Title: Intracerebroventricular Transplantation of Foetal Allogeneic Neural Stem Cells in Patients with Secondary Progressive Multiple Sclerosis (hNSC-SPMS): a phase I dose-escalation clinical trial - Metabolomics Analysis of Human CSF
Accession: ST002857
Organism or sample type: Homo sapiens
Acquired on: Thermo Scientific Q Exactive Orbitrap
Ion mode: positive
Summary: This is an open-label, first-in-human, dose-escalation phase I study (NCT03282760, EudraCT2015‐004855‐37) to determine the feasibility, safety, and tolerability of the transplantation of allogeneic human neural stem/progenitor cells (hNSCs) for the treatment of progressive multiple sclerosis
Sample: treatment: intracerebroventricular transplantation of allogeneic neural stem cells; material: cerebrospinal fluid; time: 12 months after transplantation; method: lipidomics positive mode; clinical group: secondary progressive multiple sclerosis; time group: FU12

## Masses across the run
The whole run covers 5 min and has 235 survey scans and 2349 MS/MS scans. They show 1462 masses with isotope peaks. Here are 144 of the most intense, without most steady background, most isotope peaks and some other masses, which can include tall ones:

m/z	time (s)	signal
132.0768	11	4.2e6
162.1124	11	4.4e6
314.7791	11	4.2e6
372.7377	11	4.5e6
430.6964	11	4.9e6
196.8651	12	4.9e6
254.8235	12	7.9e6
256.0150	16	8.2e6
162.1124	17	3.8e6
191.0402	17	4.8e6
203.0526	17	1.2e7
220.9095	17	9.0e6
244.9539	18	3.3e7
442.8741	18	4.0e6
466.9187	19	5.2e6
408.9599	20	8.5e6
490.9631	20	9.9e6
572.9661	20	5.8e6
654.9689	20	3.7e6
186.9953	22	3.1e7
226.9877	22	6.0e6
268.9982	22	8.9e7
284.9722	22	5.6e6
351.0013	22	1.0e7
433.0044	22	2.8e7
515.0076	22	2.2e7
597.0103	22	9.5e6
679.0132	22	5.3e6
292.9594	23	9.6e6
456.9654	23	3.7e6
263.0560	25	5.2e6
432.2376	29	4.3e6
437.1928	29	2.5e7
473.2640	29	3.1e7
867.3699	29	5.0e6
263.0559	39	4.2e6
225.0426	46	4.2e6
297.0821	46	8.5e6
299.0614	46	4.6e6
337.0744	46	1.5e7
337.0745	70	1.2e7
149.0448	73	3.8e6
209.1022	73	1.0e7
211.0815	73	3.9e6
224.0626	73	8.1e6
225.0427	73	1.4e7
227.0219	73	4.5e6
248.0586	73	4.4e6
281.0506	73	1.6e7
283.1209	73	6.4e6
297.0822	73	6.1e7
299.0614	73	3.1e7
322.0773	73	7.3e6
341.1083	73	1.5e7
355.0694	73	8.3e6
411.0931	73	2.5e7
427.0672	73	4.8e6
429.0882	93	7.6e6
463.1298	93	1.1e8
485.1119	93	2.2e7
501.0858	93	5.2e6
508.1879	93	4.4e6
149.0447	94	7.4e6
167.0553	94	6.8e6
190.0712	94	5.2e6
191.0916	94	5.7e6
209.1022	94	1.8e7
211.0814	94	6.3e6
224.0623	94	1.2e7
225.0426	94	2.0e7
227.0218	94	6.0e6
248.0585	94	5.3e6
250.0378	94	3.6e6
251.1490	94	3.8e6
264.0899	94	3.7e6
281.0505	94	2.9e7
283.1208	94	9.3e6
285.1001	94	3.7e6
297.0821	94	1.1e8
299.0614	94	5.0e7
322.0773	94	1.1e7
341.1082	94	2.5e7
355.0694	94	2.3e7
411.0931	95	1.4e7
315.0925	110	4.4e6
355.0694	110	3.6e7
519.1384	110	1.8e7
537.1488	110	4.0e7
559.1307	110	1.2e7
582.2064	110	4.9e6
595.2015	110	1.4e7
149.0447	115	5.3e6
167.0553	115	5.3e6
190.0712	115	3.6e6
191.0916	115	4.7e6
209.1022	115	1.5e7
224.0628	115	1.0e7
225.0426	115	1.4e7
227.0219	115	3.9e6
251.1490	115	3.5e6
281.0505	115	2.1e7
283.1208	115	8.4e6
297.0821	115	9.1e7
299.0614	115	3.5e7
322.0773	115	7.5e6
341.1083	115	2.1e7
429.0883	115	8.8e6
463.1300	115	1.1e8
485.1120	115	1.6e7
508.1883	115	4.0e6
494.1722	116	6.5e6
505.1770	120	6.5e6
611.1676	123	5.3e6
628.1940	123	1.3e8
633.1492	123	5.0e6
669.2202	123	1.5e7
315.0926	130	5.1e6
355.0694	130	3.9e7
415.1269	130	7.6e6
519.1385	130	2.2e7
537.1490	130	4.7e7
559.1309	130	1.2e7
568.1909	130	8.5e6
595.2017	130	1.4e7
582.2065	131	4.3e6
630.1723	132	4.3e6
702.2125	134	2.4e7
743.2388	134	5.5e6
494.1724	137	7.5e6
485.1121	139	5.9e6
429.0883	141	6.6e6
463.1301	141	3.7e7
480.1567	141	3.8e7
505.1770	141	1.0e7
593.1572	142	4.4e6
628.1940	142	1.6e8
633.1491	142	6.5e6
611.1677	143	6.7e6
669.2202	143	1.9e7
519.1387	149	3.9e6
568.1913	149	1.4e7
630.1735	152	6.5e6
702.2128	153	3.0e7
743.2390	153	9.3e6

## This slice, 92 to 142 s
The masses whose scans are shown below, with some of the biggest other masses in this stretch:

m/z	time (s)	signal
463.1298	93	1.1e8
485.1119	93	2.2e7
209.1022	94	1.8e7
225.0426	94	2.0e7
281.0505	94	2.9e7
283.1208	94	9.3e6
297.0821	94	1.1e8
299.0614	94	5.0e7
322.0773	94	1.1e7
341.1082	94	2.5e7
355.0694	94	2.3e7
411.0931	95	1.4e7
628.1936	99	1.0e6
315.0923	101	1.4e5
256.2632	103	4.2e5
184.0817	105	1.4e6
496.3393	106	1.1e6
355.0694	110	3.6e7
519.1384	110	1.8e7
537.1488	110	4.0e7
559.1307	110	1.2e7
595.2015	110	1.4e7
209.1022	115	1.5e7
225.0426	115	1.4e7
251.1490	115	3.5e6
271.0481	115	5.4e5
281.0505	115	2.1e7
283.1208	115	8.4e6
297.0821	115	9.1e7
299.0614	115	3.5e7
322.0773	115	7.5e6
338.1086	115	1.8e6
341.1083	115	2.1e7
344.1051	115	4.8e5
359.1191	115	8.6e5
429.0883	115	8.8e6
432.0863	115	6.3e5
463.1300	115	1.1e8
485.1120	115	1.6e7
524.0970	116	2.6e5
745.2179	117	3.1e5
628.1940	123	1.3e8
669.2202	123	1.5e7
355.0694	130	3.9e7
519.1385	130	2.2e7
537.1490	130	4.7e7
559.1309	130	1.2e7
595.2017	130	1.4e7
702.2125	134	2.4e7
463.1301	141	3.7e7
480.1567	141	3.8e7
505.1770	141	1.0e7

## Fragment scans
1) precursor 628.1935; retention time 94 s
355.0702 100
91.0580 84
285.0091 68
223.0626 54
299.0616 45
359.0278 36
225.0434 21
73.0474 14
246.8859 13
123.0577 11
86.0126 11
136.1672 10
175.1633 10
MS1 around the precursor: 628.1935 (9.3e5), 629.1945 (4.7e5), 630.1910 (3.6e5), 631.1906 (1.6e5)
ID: Likely siloxane background ion. (p = 0.95)

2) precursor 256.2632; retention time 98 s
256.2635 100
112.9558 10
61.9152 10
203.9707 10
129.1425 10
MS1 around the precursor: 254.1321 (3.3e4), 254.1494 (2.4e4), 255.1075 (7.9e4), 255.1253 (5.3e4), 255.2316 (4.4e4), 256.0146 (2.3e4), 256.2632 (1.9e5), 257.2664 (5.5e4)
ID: Ion formula probably C16H34NO+.

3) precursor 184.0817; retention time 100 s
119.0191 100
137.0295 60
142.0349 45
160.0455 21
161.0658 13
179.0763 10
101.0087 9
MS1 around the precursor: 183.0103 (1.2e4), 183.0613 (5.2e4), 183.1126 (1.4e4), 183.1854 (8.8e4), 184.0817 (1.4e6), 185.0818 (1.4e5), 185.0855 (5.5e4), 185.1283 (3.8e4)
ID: Likely magnesium adduct ion: MgC7H14NO3+. (p = 0.67)

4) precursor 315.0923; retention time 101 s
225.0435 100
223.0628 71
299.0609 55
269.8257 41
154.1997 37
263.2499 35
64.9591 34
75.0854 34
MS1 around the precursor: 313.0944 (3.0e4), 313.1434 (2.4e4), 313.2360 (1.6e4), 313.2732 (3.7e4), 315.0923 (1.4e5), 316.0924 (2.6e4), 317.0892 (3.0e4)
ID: Likely siloxane background ion. A better scan would help confirm this. (p = 0.93)

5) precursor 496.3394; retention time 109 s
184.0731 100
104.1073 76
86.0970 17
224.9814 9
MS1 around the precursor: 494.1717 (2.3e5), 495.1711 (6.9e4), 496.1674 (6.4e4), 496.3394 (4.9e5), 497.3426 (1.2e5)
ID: Ion formula C24H51NO7P+; adduct and structure open. (p = 1.00). Class: Glycerophospholipids.
Peaks: 86.0970 = C5H12N+; 104.1073 = C5H14NO+; 184.0731 = C5H15NO4P+

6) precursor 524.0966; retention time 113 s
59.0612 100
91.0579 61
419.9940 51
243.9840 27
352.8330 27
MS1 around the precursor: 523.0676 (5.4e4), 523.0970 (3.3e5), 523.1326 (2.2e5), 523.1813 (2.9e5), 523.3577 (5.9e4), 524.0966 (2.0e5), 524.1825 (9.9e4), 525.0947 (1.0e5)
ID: Precursor ion composition C23H16F2N7O4S+; no structure assigned.
Peaks: 59.0612 = C2H7N2+

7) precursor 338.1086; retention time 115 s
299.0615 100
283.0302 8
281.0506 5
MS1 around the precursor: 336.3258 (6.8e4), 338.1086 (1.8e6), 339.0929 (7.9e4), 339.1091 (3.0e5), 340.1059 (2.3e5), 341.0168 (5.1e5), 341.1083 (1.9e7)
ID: Likely siloxane background ion. (p = 0.95)

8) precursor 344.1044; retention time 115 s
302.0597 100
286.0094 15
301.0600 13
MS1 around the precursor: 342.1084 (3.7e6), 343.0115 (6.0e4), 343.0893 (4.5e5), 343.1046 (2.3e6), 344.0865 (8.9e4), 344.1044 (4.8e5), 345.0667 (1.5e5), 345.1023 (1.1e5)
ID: Candidate ion formulas, none certain: C18H19NO4P+, score 0.34. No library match.

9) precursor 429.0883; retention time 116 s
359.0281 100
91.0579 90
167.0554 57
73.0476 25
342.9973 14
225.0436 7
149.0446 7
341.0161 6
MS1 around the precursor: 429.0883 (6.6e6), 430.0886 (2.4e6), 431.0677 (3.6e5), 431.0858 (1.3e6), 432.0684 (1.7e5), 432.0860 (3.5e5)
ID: Likely siloxane background ion. (p = 0.95)

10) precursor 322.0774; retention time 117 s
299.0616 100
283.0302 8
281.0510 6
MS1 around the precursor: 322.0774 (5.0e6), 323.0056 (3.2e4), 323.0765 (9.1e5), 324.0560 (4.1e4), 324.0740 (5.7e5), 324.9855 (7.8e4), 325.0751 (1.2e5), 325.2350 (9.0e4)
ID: Likely siloxane background ion. (p = 0.95)

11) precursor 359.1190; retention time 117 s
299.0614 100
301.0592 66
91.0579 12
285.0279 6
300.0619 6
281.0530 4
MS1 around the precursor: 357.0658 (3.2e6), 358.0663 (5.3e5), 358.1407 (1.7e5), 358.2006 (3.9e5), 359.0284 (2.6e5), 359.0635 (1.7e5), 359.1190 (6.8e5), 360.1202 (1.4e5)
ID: Likely siloxane background ion. (p = 0.95)

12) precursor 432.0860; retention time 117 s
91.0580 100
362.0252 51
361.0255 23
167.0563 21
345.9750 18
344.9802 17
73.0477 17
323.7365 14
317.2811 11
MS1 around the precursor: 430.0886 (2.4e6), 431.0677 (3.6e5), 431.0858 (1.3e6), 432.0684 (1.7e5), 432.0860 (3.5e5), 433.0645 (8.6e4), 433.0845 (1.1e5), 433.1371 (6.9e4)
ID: Candidate ion formulas, none certain: C19H18N3O7S+, score 0.39. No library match.

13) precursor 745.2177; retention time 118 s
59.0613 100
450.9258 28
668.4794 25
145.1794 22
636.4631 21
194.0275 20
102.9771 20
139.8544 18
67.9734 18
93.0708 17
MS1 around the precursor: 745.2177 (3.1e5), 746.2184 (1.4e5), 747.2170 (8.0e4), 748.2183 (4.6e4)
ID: Formula: undetermined. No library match.

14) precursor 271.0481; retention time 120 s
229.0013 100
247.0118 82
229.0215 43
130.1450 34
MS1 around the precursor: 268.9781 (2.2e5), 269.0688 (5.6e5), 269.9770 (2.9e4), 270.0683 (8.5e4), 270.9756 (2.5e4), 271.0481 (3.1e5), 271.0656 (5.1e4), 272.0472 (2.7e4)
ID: Ion formula probably C11H12ClN2O4+. This ion alone may not settle the call. Much of the strong signal is not assigned to this ion.

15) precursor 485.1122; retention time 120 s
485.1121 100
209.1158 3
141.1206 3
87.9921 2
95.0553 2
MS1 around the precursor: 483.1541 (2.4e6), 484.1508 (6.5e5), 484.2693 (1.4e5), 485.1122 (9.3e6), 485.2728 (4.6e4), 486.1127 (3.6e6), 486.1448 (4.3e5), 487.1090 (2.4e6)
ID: Ion formula C23H21F3N2NaO3S+; adduct and structure open. This ion alone may not settle the call.

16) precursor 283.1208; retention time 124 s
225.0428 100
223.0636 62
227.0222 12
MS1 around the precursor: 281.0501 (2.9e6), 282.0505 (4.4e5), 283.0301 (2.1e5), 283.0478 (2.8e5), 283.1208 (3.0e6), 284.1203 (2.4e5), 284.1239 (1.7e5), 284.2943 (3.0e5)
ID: Likely siloxane background ion. (p = 0.95)

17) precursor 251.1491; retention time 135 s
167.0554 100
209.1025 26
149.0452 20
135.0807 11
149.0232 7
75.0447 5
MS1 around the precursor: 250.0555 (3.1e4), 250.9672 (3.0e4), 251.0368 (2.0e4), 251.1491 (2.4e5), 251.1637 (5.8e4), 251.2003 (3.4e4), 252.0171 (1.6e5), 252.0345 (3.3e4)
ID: Mass differences fit C3H6 to 209.1025. Formula: undetermined. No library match.

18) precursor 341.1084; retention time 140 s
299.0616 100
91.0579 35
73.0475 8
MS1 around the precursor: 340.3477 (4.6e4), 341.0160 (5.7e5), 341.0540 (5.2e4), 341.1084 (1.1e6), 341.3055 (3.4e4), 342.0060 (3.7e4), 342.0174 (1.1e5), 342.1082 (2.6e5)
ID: Likely siloxane background ion. (p = 0.95)

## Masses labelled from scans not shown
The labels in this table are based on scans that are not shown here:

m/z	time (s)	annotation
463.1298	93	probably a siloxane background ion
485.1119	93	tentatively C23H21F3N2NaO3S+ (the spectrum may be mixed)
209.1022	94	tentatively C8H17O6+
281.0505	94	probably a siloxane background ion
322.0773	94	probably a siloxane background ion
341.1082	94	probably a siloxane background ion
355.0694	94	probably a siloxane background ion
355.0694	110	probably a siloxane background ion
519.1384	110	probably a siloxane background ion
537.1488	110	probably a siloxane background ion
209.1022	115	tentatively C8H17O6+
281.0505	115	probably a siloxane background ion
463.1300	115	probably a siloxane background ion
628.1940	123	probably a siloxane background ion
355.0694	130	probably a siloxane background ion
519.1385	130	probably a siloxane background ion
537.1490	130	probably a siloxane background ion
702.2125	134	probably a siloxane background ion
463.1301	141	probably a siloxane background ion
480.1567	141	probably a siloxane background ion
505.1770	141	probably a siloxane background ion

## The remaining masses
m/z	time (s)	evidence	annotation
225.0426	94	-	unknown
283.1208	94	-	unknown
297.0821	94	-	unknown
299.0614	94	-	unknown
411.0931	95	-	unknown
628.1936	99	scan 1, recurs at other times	probably a siloxane background ion (perhaps background, or a peak's tail)
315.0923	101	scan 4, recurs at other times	probably a siloxane background ion (perhaps background, or a peak's tail)
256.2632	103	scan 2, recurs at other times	tentatively C16H34NO+ (perhaps background, or a peak's tail)
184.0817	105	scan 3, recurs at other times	probably a magnesium adduct ion (perhaps background, or a peak's tail)
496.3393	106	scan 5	C24H51NO7P+
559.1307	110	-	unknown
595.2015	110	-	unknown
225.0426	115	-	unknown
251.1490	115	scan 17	unknown
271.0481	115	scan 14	tentatively C11H12ClN2O4+ (the spectrum may be mixed)
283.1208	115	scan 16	probably a siloxane background ion
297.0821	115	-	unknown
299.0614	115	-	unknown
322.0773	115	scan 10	probably a siloxane background ion
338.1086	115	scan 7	probably a siloxane background ion
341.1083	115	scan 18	probably a siloxane background ion
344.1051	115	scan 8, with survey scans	probably an isotope peak of 341.1083
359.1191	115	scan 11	probably a siloxane background ion
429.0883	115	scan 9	probably a siloxane background ion
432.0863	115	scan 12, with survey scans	probably an isotope peak of 429.0883
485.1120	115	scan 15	probably C23H21F3N2NaO3S+
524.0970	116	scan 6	C23H16F2N7O4S+
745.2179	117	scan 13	unknown
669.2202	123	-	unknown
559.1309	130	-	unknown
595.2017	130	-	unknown